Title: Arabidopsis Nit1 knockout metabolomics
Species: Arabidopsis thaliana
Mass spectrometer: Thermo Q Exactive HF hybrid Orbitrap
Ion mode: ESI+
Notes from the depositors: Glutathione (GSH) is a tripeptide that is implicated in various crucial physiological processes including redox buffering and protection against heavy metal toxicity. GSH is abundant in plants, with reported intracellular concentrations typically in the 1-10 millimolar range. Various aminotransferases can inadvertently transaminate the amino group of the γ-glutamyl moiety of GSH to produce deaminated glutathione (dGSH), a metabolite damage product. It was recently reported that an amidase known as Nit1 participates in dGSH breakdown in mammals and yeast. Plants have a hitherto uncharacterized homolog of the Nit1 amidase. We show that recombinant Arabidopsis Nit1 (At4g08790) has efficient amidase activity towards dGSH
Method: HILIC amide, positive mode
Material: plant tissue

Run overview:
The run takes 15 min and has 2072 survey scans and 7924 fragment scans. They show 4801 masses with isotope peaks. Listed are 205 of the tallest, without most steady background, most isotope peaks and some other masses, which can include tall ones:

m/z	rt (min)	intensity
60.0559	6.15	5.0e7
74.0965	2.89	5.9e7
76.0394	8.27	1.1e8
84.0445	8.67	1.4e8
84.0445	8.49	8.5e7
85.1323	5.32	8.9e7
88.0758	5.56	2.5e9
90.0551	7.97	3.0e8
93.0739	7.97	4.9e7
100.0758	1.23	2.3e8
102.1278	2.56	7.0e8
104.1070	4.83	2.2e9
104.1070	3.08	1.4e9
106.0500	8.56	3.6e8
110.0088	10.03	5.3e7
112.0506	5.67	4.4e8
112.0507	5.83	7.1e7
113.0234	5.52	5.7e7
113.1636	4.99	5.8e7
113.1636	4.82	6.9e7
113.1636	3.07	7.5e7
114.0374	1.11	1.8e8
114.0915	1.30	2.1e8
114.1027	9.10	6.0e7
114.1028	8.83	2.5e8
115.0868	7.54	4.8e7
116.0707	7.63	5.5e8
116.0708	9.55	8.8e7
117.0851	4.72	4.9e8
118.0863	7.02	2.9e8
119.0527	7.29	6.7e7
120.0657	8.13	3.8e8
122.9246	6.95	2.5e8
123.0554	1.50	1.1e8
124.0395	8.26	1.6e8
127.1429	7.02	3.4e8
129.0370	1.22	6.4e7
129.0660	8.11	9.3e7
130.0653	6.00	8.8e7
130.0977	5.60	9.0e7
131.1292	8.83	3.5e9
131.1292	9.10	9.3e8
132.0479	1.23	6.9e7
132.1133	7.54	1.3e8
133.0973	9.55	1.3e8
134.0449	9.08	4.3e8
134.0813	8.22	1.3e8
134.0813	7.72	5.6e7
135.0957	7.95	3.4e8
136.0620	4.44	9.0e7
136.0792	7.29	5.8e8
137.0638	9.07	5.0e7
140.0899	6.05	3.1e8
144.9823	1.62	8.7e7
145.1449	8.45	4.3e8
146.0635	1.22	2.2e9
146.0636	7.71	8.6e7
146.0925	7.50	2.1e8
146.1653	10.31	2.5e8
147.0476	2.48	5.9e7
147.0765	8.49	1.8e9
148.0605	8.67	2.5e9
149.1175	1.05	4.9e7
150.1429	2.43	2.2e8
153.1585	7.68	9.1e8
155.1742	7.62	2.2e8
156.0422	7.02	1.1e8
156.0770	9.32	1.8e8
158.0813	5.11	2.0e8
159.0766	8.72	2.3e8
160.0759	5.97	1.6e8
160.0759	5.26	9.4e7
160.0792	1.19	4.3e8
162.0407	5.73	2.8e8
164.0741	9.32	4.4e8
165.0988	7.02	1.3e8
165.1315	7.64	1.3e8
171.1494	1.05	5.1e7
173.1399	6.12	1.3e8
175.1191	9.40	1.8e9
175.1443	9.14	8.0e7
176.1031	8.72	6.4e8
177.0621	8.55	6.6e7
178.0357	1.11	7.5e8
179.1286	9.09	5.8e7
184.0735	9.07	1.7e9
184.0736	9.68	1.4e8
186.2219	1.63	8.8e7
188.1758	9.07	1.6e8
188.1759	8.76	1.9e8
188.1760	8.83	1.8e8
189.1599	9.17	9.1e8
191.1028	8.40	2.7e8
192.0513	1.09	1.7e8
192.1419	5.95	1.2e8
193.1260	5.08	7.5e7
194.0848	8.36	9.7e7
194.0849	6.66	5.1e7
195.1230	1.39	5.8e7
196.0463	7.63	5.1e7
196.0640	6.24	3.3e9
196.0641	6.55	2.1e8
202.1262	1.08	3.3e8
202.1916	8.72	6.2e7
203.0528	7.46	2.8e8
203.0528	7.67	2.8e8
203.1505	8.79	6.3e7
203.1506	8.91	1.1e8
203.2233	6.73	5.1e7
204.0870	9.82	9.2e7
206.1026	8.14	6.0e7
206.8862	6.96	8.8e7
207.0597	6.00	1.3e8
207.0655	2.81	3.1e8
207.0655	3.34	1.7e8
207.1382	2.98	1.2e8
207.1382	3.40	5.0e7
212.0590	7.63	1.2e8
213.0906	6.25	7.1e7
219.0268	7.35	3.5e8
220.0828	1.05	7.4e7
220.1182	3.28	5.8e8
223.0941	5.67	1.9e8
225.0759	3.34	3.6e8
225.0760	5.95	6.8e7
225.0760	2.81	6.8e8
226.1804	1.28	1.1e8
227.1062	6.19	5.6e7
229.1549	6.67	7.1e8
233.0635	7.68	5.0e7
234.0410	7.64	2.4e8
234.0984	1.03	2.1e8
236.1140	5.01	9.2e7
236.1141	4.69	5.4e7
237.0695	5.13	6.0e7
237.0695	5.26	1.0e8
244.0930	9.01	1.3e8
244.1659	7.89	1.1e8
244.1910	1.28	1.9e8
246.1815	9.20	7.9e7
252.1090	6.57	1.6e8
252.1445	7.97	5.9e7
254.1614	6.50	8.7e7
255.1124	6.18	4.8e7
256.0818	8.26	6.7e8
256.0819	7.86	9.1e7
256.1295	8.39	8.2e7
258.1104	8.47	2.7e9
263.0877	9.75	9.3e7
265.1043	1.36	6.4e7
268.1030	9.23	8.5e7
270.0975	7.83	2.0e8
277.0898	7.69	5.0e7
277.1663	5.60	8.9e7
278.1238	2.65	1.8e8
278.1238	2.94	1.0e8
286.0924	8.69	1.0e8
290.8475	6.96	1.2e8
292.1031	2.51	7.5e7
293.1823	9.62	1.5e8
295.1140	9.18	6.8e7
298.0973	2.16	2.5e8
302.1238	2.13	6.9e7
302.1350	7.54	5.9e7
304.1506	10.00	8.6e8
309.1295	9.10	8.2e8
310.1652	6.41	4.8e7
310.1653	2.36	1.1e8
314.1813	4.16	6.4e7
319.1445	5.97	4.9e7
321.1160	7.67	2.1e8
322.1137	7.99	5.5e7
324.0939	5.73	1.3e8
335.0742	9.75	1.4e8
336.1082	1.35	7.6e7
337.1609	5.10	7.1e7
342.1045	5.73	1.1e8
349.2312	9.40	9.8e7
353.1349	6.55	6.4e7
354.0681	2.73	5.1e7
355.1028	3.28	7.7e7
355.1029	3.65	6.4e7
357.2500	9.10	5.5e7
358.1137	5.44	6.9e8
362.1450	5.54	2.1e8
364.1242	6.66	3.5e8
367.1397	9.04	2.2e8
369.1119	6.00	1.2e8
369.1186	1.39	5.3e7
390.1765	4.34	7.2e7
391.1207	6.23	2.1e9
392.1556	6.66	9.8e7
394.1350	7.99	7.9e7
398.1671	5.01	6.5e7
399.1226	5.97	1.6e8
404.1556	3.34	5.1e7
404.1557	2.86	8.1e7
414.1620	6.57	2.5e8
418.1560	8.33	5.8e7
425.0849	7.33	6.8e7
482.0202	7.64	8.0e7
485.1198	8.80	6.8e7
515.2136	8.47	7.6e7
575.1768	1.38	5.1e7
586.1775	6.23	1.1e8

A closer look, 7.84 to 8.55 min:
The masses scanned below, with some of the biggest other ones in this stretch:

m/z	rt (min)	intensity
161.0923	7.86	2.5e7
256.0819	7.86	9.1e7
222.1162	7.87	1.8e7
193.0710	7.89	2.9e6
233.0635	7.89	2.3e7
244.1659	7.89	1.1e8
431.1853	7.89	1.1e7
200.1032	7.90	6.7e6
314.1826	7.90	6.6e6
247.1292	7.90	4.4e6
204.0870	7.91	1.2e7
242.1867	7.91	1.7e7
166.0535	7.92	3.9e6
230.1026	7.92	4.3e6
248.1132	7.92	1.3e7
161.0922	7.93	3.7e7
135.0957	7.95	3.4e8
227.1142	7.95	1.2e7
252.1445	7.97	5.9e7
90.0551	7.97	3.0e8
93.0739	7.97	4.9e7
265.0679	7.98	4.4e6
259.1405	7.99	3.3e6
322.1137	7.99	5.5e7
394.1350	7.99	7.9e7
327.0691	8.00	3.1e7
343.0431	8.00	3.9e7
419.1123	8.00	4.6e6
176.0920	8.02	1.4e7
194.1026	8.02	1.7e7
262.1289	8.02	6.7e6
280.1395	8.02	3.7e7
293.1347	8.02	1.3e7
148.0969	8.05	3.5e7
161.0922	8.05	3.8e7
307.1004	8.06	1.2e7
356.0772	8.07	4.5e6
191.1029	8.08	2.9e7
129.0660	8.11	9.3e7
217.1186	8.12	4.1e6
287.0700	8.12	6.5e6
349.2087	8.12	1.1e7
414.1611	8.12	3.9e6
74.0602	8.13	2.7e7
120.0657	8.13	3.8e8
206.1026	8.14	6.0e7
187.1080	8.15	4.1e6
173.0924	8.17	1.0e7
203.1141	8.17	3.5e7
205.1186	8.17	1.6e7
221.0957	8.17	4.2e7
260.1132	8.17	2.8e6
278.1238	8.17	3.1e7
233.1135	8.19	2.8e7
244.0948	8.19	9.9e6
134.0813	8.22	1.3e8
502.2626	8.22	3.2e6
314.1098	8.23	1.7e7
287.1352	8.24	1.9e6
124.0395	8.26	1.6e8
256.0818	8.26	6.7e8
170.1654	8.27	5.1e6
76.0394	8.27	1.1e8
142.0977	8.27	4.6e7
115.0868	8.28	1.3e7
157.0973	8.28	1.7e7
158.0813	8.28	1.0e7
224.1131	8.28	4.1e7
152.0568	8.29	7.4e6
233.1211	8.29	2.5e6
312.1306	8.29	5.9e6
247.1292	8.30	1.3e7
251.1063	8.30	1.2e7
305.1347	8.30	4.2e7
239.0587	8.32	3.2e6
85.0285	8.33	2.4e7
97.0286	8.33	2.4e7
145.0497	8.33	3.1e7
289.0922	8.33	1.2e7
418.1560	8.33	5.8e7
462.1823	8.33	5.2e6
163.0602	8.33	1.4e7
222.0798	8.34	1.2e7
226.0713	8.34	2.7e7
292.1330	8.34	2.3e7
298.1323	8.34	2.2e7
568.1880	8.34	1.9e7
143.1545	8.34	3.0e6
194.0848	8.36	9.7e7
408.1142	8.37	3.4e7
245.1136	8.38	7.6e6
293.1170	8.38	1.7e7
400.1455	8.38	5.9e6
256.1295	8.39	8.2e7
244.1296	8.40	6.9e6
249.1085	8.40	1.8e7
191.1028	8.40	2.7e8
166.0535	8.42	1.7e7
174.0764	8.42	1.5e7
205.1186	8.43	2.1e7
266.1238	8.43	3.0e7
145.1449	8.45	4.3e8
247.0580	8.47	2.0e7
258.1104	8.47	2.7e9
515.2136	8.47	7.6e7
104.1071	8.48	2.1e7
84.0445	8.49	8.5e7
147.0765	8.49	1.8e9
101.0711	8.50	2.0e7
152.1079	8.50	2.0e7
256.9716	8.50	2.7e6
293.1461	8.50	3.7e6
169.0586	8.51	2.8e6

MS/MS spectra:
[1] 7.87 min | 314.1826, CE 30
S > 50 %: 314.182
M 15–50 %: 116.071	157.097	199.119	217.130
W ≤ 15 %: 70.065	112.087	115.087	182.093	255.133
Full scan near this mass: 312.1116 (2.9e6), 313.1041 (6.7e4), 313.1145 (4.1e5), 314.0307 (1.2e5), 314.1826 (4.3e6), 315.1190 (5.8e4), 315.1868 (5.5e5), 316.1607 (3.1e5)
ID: Ion C13H24N5O4+, likely [M+H]+ of C13H23N5O4; structure open. Class: Polypeptides.
Assigned peaks:
- 314.182 C13H24N5O4+ (precursor)
- 255.133 C12H19N2O4+ (CH5N3 lost)
- 217.130 C8H17N4O3+ (C5H7NO lost)
- 199.119 C8H15N4O2+
- 182.093 C8H12N3O2+
- 157.097 C7H13N2O2+
- 116.071 C5H10NO2+
- 115.087 C5H11N2O+
- 112.087 C5H10N3+
- 70.065 C4H8N+
Candidates for C13H23N5O4 [M+H]+, with the chance of each:
- 0.21 CC(=O)NC(CCCNC(=N)N)C(=O)N1CCCC1C(=O)O (in silico)
- 0.79 other

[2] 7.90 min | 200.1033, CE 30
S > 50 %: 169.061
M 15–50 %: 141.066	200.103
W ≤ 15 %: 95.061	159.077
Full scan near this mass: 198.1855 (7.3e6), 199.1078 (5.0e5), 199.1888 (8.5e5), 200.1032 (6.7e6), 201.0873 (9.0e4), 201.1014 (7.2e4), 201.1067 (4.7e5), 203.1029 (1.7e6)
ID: The ion is C8H14N3O3+.
Assigned peaks:
- 200.103 C8H14N3O3+ (precursor)
- 169.061 C7H9N2O3+ (CH5N lost)
- 159.077 C6H11N2O3+ (C2H3N lost)
- 141.066 C6H9N2O2+ (C2H5NO lost)

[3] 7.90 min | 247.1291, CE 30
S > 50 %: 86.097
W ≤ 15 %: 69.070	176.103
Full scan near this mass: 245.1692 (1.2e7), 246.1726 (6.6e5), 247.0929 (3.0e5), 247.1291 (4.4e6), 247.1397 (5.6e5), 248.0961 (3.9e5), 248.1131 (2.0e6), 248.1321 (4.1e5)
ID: Ion C10H19N2O5+, likely [M+H]+ of C10H18N2O5; structure open. Class: Carboxylic acids and derivatives.
Assigned peaks:
- 86.097 C5H12N+
Candidates for C10H18N2O5 [M+H]+, with the chance of each:
- 0.46 Ile-Asp, CCC(C)C(N)C(=O)NC(CC(=O)O)C(=O)O
- 0.06 Leu-Asp, CC(C)CC(N)C(=O)NC(CC(=O)O)C(=O)O
- 0.48 other

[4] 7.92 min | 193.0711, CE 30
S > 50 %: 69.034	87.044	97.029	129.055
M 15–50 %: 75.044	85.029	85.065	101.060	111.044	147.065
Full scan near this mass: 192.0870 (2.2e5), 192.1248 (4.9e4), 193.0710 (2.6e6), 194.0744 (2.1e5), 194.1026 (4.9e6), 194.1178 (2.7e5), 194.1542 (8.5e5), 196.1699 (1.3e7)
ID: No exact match. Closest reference: Glucono-1,5-lactone, O=C1OC(CO)C(O)C(O)C1O ([M+H]+ 179.0550), shifted by +14.0157 (+CH2). Ion C7H13O6+, neutral C7H12O6. The link is tentative.
Assigned peaks:
- 147.065 C6H11O4+ (CH2O2 lost)
- 129.055 C6H9O3+ (CH2O2 + H2O lost)
- 111.044 C6H7O2+
- 101.060 C5H9O2+ (C2H4O4 lost)
- 97.029 C5H5O2+
- 87.044 C4H7O2+
- 85.065 C5H9O+
- 85.029 C4H5O2+
- 75.044 C3H7O2+
- 69.034 C4H5O+

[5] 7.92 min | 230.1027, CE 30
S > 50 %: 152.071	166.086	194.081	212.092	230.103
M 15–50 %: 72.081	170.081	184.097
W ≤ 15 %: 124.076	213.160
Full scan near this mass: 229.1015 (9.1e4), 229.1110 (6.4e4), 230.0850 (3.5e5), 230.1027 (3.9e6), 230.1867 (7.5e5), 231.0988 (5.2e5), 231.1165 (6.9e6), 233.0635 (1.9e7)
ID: The ion is C10H16NO5+.
Assigned peaks:
- 230.103 C10H16NO5+ (precursor)
- 212.092 C10H14NO4+ (H2O lost)
- 194.081 C10H12NO3+ (2 H2O lost)
- 184.097 C9H14NO3+ (CH2O2 lost)
- 170.081 C8H12NO3+ (C2H4O2 lost)
- 166.086 C9H12NO2+ (CH2O2 + H2O lost)
- 152.071 C8H10NO2+ (C2H6O3 lost)
- 124.076 C7H10NO+
- 72.081 C4H10N+

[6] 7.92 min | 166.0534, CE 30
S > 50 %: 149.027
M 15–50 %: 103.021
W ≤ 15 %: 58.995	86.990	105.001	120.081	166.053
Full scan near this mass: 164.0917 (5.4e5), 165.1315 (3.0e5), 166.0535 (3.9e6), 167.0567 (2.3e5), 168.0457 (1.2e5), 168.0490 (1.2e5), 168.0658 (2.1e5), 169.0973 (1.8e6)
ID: The ion is C5H12NO3S+. Class: Carboxylic acids and derivatives.
Assigned peaks:
- 166.053 C5H12NO3S+ (precursor)
- 149.027 C5H9O3S+ (NH3 lost)
- 105.001 C3H5O2S+ (C2H7NO lost)
- 103.021 C4H7OS+ (CH5NO2 lost)
- 86.990 C3H3OS+

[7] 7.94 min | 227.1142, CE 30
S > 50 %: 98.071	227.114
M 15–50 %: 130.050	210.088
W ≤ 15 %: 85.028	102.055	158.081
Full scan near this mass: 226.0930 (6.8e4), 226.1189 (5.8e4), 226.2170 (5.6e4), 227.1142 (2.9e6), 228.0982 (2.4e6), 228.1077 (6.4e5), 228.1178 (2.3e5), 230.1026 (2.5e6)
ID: Ion C9H15N4O3+, likely [M+H]+ of C9H14N4O3; structure open. Class: Carboxylic acids and derivatives.
Assigned peaks:
- 227.114 C9H15N4O3+ (precursor)
- 210.088 C9H12N3O3+ (NH3 lost)
- 158.081 C7H12NO3+ (C2H3N3 lost)
- 130.050 C5H8NO3+ (C4H7N3 lost)
- 98.071 C4H8N3+
Candidates for C9H14N4O3 [M+H]+, with the chance of each:
- 0.17 Cn1nccc1NC(=O)CCC(N)C(=O)O (in silico)
- 0.83 other

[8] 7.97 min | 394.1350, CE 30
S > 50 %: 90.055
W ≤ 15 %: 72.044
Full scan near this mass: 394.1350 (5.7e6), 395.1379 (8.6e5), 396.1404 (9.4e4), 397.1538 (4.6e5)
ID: The ion is C15H24NO11+.
Assigned peaks:
- 90.055 C3H8NO2+

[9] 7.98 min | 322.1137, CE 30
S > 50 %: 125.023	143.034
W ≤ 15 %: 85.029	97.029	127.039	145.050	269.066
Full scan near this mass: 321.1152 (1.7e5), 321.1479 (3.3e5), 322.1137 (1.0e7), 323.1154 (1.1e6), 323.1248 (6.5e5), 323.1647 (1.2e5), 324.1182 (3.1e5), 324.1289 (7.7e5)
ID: The ion is C12H20NO9+. Class: Organooxygen compounds.
Assigned peaks:
- 269.066 C12H13O7+ (2 H2O + NH3 lost)
- 145.050 C6H9O4+
- 143.034 C6H7O4+
- 125.023 C6H5O3+
- 85.029 C4H5O2+

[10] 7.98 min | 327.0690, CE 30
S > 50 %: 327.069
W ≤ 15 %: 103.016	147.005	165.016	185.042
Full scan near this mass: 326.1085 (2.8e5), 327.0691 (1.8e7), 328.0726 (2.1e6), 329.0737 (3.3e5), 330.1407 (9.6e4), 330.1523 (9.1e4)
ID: Elutes with scan 9, and together they fit one molecule, C12H16O9, as [M+NH4]+ there and [M+Na]+ here. So this ion is probably C12H16NaO9+.
Assigned peaks:
- 327.069 C12H16NaO9+ (precursor)
- 185.042 C6H10NaO5+
- 165.016 C6H6NaO4+
- 147.005 C6H4NaO3+
- 103.016 C5H4NaO+
Candidates for C12H16O9 [M+Na]+, with the chance of each:
- 0.10 O=C(O)c1ccc(COC2OC(CO)C(O)C(O)C2O)o1 (in silico)
- 0.04 O=c1ccoc(CO)c1OC1OC(CO)C(O)C(O)C1O
- 0.04 O=c1ccoc(COC2OC(CO)C(O)C(O)C2O)c1O (in silico)
- 0.82 other

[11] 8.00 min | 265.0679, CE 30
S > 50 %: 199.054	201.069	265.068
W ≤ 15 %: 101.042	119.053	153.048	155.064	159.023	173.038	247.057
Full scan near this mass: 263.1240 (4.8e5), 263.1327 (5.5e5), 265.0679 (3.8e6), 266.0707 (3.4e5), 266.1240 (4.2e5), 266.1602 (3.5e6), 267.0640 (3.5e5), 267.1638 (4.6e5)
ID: Ion C9H17N2O3S2+, likely [M+H]+ of C9H16N2O3S2; structure open.
Assigned peaks:
- 265.068 C9H17N2O3S2+ (precursor)
- 247.057 C9H15N2O2S2+ (H2O lost)
- 201.069 C8H13N2O2S+ (CH4OS lost)
- 199.054 C8H11N2O2S+
- 173.038 C6H9N2O2S+ (C3H8OS lost)
- 159.023 C5H7N2O2S+
- 155.064 C7H11N2S+
- 153.048 C7H9N2S+
Candidates for C9H16N2O3S2 [M+H]+, with the chance of each:
- 0.16 C[S+]([O-])CCCCNC1=NC(C(=O)O)CS1 (in silico)
- 0.84 other

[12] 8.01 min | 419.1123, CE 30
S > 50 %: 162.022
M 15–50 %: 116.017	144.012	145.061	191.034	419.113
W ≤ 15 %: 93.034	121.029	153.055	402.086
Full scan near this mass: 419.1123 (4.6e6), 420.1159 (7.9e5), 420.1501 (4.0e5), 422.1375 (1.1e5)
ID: Best formula C16H22N2O9S as [M+H]+; not identified further.
Assigned peaks:
- 419.113 C16H23N2O9S+ (precursor)
- 402.086 C16H20NO9S+ (NH3 lost)
- 191.034 C10H7O4+
- 162.022 C5H8NO3S+
- 153.055 C8H9O3+
- 145.061 C5H9N2O3+
- 144.012 C5H6NO2S+
- 121.029 C7H5O2+
- 116.017 C4H6NOS+
- 93.034 C6H5O+

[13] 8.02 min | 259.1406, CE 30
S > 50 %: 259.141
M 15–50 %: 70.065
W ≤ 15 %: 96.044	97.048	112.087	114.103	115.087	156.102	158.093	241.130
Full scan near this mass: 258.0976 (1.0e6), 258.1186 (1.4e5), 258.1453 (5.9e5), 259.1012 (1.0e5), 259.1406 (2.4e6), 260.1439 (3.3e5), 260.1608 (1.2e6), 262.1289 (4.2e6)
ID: Ion C10H19N4O4+, likely [M+H]+ of C10H18N4O4; structure open. Class: Carboxylic acids and derivatives.
Assigned peaks:
- 259.141 C10H19N4O4+ (precursor)
- 241.130 C10H17N4O3+ (H2O lost)
- 158.093 C6H12N3O2+
- 156.102 C8H14NO2+
- 115.087 C5H11N2O+
- 114.103 C5H12N3+
- 112.087 C5H10N3+
- 96.044 C5H6NO+
- 70.065 C4H8N+
Candidates for C10H18N4O4 [M+H]+, with the chance of each:
- 0.07 CC(=O)CC(=O)NC(CCCNC(=N)N)C(=O)O (in silico)
- 0.04 CCC(=O)C(=O)NC(CCCNC(=N)N)C(=O)O (in silico)
- 0.89 other

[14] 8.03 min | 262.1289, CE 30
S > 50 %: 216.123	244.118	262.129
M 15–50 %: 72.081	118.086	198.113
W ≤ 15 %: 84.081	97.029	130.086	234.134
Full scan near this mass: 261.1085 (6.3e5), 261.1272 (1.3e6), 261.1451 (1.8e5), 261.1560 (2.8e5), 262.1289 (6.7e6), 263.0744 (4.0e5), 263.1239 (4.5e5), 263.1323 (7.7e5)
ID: The ion is C11H20NO6+. Class: Carboxylic acids and derivatives.
Assigned peaks:
- 262.129 C11H20NO6+ (precursor)
- 244.118 C11H18NO5+ (H2O lost)
- 234.134 C10H20NO5+ (CO lost)
- 216.123 C10H18NO4+ (CH2O2 lost)
- 198.113 C10H16NO3+ (CH2O2 + H2O lost)
- 130.086 C6H12NO2+
- 118.086 C5H12NO2+
- 97.029 C5H5O2+
- 84.081 C5H10N+
- 72.081 C4H10N+

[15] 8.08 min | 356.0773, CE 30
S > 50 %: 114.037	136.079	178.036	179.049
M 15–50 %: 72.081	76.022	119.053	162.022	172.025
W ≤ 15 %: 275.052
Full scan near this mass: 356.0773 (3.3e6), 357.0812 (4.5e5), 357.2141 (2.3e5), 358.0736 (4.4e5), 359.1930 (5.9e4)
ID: Ion C11H22N3O4S3+, likely [M+H]+ of C11H21N3O4S3; structure open. Class: Carboxylic acids and derivatives.
Assigned peaks:
- 275.052 C10H15N2O3S2+
- 179.049 C5H11N2O3S+
- 178.036 C6H12NOS2+
- 172.025 C7H10NS2+
- 162.022 C5H8NO3S+
- 136.079 C5H14NOS+
- 119.053 C5H11OS+
- 114.037 C5H8NS+
- 76.022 C2H6NS+
- 72.081 C4H10N+
Candidates for C11H21N3O4S3 [M+H]+, with the chance of each:
- 0.44 Sulforaphane-cysteine-glycine, C[S+]([O-])CCCCN=C(S)SCC(N)C(=O)NCC(=O)O
- 0.56 other

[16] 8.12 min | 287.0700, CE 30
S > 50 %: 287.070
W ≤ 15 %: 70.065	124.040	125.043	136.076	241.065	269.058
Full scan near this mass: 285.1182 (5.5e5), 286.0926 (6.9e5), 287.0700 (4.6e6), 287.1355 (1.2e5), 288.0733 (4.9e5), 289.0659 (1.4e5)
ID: The ion is C11H15N2O5S+.
Assigned peaks:
- 287.070 C11H15N2O5S+ (precursor)
- 241.065 C10H13N2O3S+ (CH2O2 lost)
- 136.076 C8H10NO+
- 124.040 C6H6NO2+
- 70.065 C4H8N+

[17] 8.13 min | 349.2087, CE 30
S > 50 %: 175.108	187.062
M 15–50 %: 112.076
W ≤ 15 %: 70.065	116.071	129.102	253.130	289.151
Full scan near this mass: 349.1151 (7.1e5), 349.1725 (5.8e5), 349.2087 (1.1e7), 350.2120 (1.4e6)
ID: The ion is C14H29N4O6+.
Assigned peaks:
- 289.151 C11H21N4O5+ (C3H8O lost)
- 253.130 C11H17N4O3+
- 187.062 C9H7N4O+
- 175.108 C7H15N2O3+
- 129.102 C6H13N2O+
- 112.076 C6H10NO+
- 70.065 C4H8N+

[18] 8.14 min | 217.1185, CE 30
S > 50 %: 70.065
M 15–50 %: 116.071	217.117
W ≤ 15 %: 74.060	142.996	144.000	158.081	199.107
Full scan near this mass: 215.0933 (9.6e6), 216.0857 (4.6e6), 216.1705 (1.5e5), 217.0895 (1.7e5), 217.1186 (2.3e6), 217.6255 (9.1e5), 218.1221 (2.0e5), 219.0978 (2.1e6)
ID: Ion C9H17N2O4+, likely [M+H]+ of C9H16N2O4; structure open. Class: Carboxylic acids and derivatives.
Assigned peaks:
- 217.117 C9H17N2O4+ (precursor)
- 116.071 C5H10NO2+
- 74.060 C3H8NO+
- 70.065 C4H8N+
Candidates for C9H16N2O4 [M+H]+, with the chance of each:
- 0.47 prolylthreonine, CC(O)C(NC(=O)C1CCCN1)C(=O)O
- 0.04 H-thr-pro-oh, CC(O)C(N)C(=O)N1CCCC1C(=O)O
- 0.49 other

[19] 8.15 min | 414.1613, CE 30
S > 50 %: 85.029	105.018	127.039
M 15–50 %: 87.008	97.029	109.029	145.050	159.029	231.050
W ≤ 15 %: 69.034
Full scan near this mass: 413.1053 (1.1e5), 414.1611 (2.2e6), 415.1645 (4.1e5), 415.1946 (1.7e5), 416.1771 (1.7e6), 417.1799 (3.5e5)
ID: Ion C15H28NO12+, likely [M+NH4]+ of C15H24O12; structure open.
Assigned peaks:
- 159.029 C6H7O5+
- 145.050 C6H9O4+
- 127.039 C6H7O3+
- 109.029 C6H5O2+
- 105.018 C3H5O4+
- 97.029 C5H5O2+
- 87.008 C3H3O3+
- 85.029 C4H5O2+
- 69.034 C4H5O+

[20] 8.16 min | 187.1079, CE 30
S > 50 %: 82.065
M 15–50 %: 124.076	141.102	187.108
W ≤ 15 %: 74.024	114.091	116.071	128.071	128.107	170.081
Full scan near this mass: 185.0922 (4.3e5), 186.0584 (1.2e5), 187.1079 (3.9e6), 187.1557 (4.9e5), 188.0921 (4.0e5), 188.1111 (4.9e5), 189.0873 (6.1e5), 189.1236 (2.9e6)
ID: The ion is C8H15N2O3+. Class: Carboxylic acids and derivatives.
Assigned peaks:
- 187.108 C8H15N2O3+ (precursor)
- 141.102 C7H13N2O+ (CH2O2 lost)
- 128.107 C7H14NO+ (CHNO2 lost)
- 128.071 C6H10NO2+ (C2H5NO lost)
- 124.076 C7H10NO+ (CH5NO2 lost)
- 116.071 C5H10NO2+ (C3H5NO lost)
- 114.091 C6H12NO+ (C2H3NO2 lost)
- 82.065 C5H8N+
- 74.024 C2H4NO2+

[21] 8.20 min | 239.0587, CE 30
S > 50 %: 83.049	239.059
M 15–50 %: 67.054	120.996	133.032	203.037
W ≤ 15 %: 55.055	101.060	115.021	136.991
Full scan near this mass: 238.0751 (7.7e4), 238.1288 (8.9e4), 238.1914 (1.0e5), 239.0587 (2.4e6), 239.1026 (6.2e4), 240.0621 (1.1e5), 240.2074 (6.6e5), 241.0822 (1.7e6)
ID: Ion C8H15O6S+, likely [M+H]+ of C8H14O6S; structure open.
Assigned peaks:
- 239.059 C8H15O6S+ (precursor)
- 203.037 C8H11O4S+ (2 H2O lost)
- 136.991 C3H5O4S+
- 133.032 C5H9O2S+
- 120.996 C3H5O3S+
- 115.021 C5H7OS+
- 101.060 C5H9O2+
- 83.049 C5H7O+
- 67.054 C5H7+
- 55.055 C4H7+

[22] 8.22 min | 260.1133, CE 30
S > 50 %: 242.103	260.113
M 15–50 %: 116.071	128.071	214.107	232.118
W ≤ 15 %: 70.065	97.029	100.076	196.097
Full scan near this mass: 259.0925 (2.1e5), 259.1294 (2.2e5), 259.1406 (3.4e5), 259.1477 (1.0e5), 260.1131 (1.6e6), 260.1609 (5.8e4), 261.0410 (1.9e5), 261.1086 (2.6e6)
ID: The ion is C11H18NO6+. Class: Carboxylic acids and derivatives.
Assigned peaks:
- 260.113 C11H18NO6+ (precursor)
- 242.103 C11H16NO5+ (H2O lost)
- 232.118 C10H18NO5+ (CO lost)
- 214.107 C10H16NO4+ (CH2O2 lost)
- 196.097 C10H14NO3+ (CH2O2 + H2O lost)
- 128.071 C6H10NO2+
- 116.071 C5H10NO2+
- 100.076 C5H10NO+
- 97.029 C5H5O2+
- 70.065 C4H8N+

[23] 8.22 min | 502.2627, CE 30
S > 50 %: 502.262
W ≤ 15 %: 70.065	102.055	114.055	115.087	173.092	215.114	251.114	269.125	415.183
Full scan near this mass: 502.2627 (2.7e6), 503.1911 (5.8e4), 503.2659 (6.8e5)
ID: Ion C20H36N7O8+, likely [M+H]+ of C20H35N7O8; structure open.
Assigned peaks:
- 502.262 C20H36N7O8+ (precursor)
- 415.183 C17H27N4O8+ (C3H9N3 lost)
- 269.125 C11H17N4O4+
- 251.114 C11H15N4O3+
- 215.114 C8H15N4O3+
- 173.092 C7H13N2O3+
- 115.087 C5H11N2O+
- 114.055 C5H8NO2+
- 102.055 C4H8NO2+
- 70.065 C4H8N+

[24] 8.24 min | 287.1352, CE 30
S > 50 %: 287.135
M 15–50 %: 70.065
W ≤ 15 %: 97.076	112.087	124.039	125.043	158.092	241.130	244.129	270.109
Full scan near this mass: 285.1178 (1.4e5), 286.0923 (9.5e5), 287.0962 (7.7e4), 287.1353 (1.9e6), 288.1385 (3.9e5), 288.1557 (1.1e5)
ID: Ion C11H19N4O5+, likely [M+H]+ of C11H18N4O5; structure open. Class: Carboxylic acids and derivatives.
Assigned peaks:
- 287.135 C11H19N4O5+ (precursor)
- 270.109 C11H16N3O5+ (NH3 lost)
- 244.129 C10H18N3O4+ (HNCO lost)
- 241.130 C10H17N4O3+ (CH2O2 lost)
- 158.092 C6H12N3O2+
- 124.039 C6H6NO2+
- 112.087 C5H10N3+
- 97.076 C5H9N2+
- 70.065 C4H8N+

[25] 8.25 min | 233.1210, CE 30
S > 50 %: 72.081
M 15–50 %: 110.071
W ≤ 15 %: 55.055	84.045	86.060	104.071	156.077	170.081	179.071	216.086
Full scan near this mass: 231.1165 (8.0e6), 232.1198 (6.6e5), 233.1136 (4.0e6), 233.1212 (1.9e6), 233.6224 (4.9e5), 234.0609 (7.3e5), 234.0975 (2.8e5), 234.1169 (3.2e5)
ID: Low-mass fragments fit 104.071 C4H10NO2+. No formula scored well. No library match. The spectrum may be mixed.

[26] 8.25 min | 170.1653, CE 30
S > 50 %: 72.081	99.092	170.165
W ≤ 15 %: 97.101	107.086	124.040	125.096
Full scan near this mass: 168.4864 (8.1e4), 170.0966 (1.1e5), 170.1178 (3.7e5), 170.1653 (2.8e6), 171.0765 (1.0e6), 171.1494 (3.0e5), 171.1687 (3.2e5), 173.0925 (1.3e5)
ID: Ion C9H20N3+, likely [M+H]+ of C9H19N3; structure open.
Assigned peaks:
- 170.165 C9H20N3+ (precursor)
- 99.092 C5H11N2+ (C4H9N lost)
- 72.081 C4H10N+ (C5H10N2 lost)

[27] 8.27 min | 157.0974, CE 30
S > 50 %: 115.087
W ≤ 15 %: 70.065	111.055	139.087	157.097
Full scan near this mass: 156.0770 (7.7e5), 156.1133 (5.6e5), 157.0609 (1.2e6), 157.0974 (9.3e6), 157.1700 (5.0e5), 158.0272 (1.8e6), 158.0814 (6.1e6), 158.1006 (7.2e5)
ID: The ion is C7H13N2O2+.
Assigned peaks:
- 157.097 C7H13N2O2+ (precursor)
- 139.087 C7H11N2O+ (H2O lost)
- 115.087 C5H11N2O+ (C2H2O lost)
- 111.055 C5H7N2O+ (C2H6O lost)
- 70.065 C4H8N+ (C3H5NO2 lost)

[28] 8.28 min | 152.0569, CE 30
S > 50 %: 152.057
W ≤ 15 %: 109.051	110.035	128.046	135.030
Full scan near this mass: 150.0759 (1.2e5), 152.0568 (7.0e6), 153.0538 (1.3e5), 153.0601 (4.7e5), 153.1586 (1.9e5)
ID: The ion is C5H6N5O+. Class: Imidazopyrimidines.
Assigned peaks:
- 152.057 C5H6N5O+ (precursor)
- 135.030 C5H3N4O+ (NH3 lost)
- 110.035 C4H4N3O+ (CH2N2 lost)
- 109.051 C4H5N4+ (HNCO lost)

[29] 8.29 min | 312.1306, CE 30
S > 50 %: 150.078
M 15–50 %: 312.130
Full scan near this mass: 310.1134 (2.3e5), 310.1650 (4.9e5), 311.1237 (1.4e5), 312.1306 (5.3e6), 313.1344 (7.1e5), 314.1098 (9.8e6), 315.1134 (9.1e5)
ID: Ion C12H18N5O5+, likely [M+H]+ of C12H17N5O5; structure open. A better scan would help confirm this.
Assigned peaks:
- 312.130 C12H18N5O5+ (precursor)
- 150.078 C6H8N5+
Candidates for C12H17N5O5 [M+H]+, with the chance of each:
- 0.13 CNc1ncnc2c1ncn2C1OC(CO)C(O)C(O)C1O
- 0.03 Cn1cnc2c(ncn2C2OC(CO)C(O)C(O)C2O)c1=N
- 0.84 other

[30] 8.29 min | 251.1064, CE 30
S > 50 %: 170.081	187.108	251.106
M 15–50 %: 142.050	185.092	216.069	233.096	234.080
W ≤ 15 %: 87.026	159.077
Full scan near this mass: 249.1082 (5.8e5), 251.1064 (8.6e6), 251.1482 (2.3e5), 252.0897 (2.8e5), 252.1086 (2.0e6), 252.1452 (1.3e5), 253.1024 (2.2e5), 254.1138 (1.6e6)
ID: Ion C9H19N2O4S+, likely [M+H]+ of C9H18N2O4S; structure open. Class: Carboxylic acids and derivatives.
Assigned peaks:
- 251.106 C9H19N2O4S+ (precursor)
- 234.080 C9H16NO4S+ (NH3 lost)
- 233.096 C9H17N2O3S+ (H2O lost)
- 216.069 C9H14NO3S+ (H2O + NH3 lost)
- 187.108 C8H15N2O3+ (CH4OS lost)
- 185.092 C8H13N2O3+
- 170.081 C8H12NO3+
- 159.077 C6H11N2O3+ (C3H8OS lost)
- 142.050 C6H8NO3+
- 87.026 C4H7S+

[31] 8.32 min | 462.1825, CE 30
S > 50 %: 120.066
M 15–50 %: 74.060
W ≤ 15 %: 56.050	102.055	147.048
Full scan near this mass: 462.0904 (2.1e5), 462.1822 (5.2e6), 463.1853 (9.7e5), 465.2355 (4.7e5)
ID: The ion is best explained as C16H32NO14+.

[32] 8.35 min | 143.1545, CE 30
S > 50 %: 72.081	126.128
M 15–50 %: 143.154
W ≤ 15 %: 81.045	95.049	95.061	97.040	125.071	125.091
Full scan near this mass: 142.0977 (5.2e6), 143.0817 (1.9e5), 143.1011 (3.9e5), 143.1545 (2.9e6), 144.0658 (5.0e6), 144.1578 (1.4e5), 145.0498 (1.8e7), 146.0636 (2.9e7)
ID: The ion is C8H19N2+.
Assigned peaks:
- 143.154 C8H19N2+ (precursor)
- 126.128 C8H16N+ (NH3 lost)
- 72.081 C4H10N+ (C4H9N lost)

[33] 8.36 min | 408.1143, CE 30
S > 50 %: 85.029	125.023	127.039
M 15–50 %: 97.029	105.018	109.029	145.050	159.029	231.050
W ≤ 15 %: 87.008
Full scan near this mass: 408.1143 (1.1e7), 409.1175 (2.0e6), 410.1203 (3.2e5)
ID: The ion is C15H22NO12+.
Assigned peaks:
- 231.050 C9H11O7+
- 159.029 C6H7O5+
- 145.050 C6H9O4+
- 127.039 C6H7O3+
- 125.023 C6H5O3+
- 109.029 C6H5O2+
- 105.018 C3H5O4+
- 97.029 C5H5O2+
- 87.008 C3H3O3+
- 85.029 C4H5O2+

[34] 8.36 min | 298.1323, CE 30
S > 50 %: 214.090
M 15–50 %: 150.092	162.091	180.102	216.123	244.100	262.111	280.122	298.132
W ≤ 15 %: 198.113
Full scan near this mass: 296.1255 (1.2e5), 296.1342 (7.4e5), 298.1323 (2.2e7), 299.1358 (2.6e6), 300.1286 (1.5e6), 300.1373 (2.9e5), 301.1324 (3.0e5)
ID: Ion C11H24NO6S+, likely [M+H]+ of C11H23NO6S; structure open. Class: Organooxygen compounds.
Assigned peaks:
- 298.132 C11H24NO6S+ (precursor)
- 280.122 C11H22NO5S+ (H2O lost)
- 262.111 C11H20NO4S+ (2 H2O lost)
- 244.100 C11H18NO3S+ (3 H2O lost)
- 216.123 C10H18NO4+
- 214.090 C10H16NO2S+
- 198.113 C10H16NO3+
- 180.102 C10H14NO2+
- 162.091 C10H12NO+
- 150.092 C9H12NO+

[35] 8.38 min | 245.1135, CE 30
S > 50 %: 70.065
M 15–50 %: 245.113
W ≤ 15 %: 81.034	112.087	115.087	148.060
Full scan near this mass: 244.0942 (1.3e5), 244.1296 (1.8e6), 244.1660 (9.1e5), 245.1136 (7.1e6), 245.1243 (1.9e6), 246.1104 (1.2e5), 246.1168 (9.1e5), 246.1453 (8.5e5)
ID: The ion is C10H17N2O5+. Class: Carboxylic acids and derivatives.
Assigned peaks:
- 245.113 C10H17N2O5+ (precursor)
- 115.087 C5H11N2O+
- 81.034 C5H5O+
- 70.065 C4H8N+

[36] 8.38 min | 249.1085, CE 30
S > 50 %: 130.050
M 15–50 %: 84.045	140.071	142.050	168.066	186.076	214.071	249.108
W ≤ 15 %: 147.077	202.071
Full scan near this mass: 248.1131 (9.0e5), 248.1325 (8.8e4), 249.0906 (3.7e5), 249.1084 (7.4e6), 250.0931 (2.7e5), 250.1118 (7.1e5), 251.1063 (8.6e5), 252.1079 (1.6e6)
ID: Ion C9H17N2O6+, likely [M+H]+ of C9H16N2O6; structure open. Class: Carboxylic acids and derivatives.
Assigned peaks:
- 249.108 C9H17N2O6+ (precursor)
- 214.071 C9H12NO5+ (H2O + NH3 lost)
- 202.071 C8H12NO5+ (CH5NO lost)
- 186.076 C8H12NO4+ (CH5NO2 lost)
- 168.066 C8H10NO3+
- 147.077 C5H11N2O3+
- 142.050 C6H8NO3+
- 140.071 C7H10NO2+
- 130.050 C5H8NO3+
- 84.045 C4H6NO+

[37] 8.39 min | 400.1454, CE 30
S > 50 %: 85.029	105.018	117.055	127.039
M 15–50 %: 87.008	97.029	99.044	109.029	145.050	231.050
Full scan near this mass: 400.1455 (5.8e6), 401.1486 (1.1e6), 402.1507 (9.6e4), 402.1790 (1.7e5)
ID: Ion C14H26NO12+, likely [M+NH4]+ of C14H22O12; structure open.
Assigned peaks:
- 145.050 C6H9O4+
- 127.039 C6H7O3+
- 117.055 C5H9O3+
- 109.029 C6H5O2+
- 105.018 C3H5O4+
- 99.044 C5H7O2+
- 97.029 C5H5O2+
- 87.008 C3H3O3+
- 85.029 C4H5O2+

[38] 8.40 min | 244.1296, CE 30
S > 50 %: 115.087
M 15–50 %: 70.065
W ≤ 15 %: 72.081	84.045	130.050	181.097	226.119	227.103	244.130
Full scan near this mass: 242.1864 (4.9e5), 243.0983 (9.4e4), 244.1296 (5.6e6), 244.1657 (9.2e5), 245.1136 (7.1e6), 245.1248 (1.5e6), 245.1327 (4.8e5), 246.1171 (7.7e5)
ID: Ion C10H18N3O4+, likely [M+H]+ of C10H17N3O4; structure open. Class: Carboxylic acids and derivatives.
Assigned peaks:
- 244.130 C10H18N3O4+ (precursor)
- 226.119 C10H16N3O3+ (H2O lost)
- 130.050 C5H8NO3+
- 115.087 C5H11N2O+
- 84.045 C4H6NO+
- 72.081 C4H10N+
- 70.065 C4H8N+
Candidates, with the chance of each:
- 0.14 NC(CCC(=O)NC1CCCNC1=O)C(=O)O as [M+H]+ (in silico)
- 0.08 Prolyl-Gamma-glutamate, NC(CCC(=O)NC(=O)C1CCCN1)C(=O)O as [M+H]+
- 0.03 N5-((S)-4-Amino-1-carboxybutyl)-glutamine, NCCCC(NC(=O)CCC(N)C(=O)O)C(=O)O as [M+H-H2O]+
- 0.75 other

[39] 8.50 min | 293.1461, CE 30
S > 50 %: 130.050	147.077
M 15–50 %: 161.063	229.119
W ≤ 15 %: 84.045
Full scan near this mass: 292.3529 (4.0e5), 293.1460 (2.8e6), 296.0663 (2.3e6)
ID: The ion is C10H21N4O6+. Class: Carboxylic acids and derivatives.
Assigned peaks:
- 147.077 C5H11N2O3+
- 130.050 C5H8NO3+
- 84.045 C4H6NO+

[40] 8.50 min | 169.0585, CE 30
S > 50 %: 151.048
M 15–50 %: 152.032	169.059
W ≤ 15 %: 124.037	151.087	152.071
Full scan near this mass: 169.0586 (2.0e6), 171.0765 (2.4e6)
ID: C5H10N2O3, seen as [M+Na]+; assigned to Glutamine, NC(=O)CCC(N)C(=O)O. Class: Carboxylic acids and derivatives.
Assigned peaks:
- 169.059 C5H10N2NaO3+ (precursor)
- 152.032 C5H7NNaO3+ (NH3 lost)
- 151.048 C5H8N2NaO2+ (H2O lost)
- 124.037 C4H7NNaO2+ (CH3NO lost)
Candidates for C5H10N2O3 [M+Na]+, with the chance of each:
- 0.94 Glutamine, NC(=O)CCC(N)C(=O)O
- 0.06 other

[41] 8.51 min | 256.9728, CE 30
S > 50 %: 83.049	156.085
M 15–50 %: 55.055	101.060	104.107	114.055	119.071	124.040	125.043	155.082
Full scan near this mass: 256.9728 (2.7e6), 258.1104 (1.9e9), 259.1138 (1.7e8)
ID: Low-mass fragments fit 55.055 C4H7+. No formula scored well. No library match.

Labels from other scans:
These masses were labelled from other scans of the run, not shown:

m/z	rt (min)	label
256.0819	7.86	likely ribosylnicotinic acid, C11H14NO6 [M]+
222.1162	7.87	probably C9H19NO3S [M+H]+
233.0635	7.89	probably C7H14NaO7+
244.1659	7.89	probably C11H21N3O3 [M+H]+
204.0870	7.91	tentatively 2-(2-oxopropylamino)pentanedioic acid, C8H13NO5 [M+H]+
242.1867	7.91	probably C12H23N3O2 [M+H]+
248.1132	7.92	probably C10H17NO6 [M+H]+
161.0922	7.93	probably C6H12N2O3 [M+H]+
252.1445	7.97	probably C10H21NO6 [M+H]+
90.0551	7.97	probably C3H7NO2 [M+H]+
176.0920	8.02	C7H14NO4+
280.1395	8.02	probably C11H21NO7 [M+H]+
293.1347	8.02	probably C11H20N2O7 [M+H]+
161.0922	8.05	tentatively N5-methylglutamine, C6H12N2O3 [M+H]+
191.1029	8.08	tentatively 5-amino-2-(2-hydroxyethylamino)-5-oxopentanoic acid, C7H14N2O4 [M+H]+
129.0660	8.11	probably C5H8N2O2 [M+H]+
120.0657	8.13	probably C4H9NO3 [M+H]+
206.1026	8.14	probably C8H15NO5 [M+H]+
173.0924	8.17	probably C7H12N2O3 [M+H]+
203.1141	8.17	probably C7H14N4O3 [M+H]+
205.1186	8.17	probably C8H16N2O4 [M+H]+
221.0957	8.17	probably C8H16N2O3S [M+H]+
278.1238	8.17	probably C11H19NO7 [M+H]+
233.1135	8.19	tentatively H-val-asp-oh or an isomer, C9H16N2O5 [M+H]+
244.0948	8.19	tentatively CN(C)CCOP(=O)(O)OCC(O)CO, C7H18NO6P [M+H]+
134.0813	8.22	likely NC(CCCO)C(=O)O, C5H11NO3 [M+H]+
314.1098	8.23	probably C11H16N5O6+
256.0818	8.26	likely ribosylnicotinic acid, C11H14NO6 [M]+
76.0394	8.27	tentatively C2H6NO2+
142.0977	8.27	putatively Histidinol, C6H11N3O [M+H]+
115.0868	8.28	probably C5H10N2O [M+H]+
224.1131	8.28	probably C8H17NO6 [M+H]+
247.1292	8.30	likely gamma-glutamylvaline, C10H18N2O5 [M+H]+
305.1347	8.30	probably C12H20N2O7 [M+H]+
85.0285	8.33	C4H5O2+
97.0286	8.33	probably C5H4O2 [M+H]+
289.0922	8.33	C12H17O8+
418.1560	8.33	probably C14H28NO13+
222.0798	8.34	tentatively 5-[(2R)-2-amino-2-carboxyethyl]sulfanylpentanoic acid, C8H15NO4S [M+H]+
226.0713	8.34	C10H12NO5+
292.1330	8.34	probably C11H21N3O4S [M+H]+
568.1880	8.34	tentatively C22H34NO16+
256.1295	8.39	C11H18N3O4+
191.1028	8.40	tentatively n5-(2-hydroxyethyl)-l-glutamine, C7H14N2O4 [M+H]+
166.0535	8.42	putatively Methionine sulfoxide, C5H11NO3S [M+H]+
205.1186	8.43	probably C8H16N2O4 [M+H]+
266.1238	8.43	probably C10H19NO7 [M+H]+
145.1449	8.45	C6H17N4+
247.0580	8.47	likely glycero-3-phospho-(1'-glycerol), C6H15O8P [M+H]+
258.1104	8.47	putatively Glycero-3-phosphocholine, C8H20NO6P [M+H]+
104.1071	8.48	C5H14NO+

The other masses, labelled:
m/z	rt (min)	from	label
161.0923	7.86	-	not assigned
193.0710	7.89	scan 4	probably C7H12O6 [M+H]+
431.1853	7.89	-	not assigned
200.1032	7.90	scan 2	C8H14N3O3+
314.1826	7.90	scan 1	probably C13H23N5O4 [M+H]+
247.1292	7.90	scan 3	probably C10H18N2O5 [M+H]+
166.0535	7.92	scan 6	C5H12NO3S+
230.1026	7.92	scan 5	C10H16NO5+
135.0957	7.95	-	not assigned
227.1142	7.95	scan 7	probably C9H14N4O3 [M+H]+
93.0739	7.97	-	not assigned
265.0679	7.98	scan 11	probably C9H16N2O3S2 [M+H]+
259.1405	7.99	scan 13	probably C10H18N4O4 [M+H]+
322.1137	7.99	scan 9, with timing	probably [M+NH4]+ of the molecule that gives 327.0691 (C12H16O9)
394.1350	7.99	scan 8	C15H24NO11+
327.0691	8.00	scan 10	probably C12H16O9 [M+Na]+
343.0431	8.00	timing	probably [M+K]+ of the molecule that gives 327.0691 (C12H16O9)
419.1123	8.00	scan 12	probably C16H22N2O9S [M+H]+
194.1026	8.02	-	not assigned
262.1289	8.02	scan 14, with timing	probably [M+H-H2O]+ of the molecule that gives 280.1395 (C11H21NO7)
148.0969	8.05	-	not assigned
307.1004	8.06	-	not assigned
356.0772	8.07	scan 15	probably C11H21N3O4S3 [M+H]+
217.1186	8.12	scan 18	probably C9H16N2O4 [M+H]+
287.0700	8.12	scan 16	C11H15N2O5S+
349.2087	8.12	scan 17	C14H29N4O6+
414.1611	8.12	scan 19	probably C15H24O12 [M+NH4]+
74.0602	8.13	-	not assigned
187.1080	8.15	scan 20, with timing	probably [M+H-H2O]+ of the molecule that gives 205.1186 (C8H16N2O4)
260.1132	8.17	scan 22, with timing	probably [M+H-H2O]+ of the molecule that gives 278.1238 (C11H19NO7)
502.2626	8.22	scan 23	probably C20H35N7O8 [M+H]+
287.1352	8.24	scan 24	probably C11H18N4O5 [M+H]+
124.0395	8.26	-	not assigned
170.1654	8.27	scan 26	probably C9H19N3 [M+H]+
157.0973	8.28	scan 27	C7H13N2O2+
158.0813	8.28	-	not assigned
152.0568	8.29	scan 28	C5H6N5O+
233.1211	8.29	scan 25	not assigned
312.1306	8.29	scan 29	probably C12H17N5O5 [M+H]+
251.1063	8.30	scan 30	probably C9H18N2O4S [M+H]+
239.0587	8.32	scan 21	probably C8H14O6S [M+H]+
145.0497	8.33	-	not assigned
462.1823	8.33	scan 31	C16H32NO14+
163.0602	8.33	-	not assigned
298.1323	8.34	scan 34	probably C11H23NO6S [M+H]+
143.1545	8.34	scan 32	C8H19N2+
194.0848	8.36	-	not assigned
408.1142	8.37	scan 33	C15H22NO12+
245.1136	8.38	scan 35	C10H17N2O5+
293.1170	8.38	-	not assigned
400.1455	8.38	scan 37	probably C14H22O12 [M+NH4]+
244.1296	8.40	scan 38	probably C10H17N3O4 [M+H]+
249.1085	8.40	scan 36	probably C9H16N2O6 [M+H]+
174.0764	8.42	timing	probably [M+H-NH3]+ of the molecule that gives 191.1028 (tentatively n5-(2-hydroxyethyl)-l-glutamine)
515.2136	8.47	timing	probably [2M+H]+ of the molecule that gives 258.1104 (putatively Glycero-3-phosphocholine)
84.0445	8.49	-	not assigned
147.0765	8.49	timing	probably [M+H]+ of the molecule that gives 169.0586 (Glutamine)
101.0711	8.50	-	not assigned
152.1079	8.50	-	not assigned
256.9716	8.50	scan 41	not assigned
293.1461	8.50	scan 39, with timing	probably [2M+H]+ of the molecule that gives 169.0586 (Glutamine)
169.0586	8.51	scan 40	Glutamine, C5H10N2O3 [M+Na]+

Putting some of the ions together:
- At 8.00 min, 3 masses probably come from one molecule, C12H16O9: 327.0691 [M+Na]+, 322.1137 [M+NH4]+ and 343.0431 [M+K]+.
- At 8.02 min, 2 masses probably come from one molecule, C11H21NO7: 280.1395 [M+H]+ and 262.1289 [M+H-H2O]+.
- At 8.17 min, 2 masses probably come from one molecule, C11H19NO7: 278.1238 [M+H]+ and 260.1132 [M+H-H2O]+.
- At 8.17 min, 2 masses probably come from one molecule, C8H16N2O4: 205.1186 [M+H]+ and 187.1080 [M+H-H2O]+.
- At 8.40 min, 2 masses probably come from one molecule, tentatively n5-(2-hydroxyethyl)-l-glutamine (C7H14N2O4): 191.1028 [M+H]+ and 174.0764 [M+H-NH3]+.
- At 8.47 min, 2 masses probably come from one molecule, putatively Glycero-3-phosphocholine (C8H20NO6P): 258.1104 [M+H]+ and 515.2136 [2M+H]+.
- At 8.51 min, 3 masses probably come from one molecule, Glutamine (C5H10N2O3): 169.0586 [M+Na]+, 147.0765 [M+H]+ and 293.1461 [2M+H]+.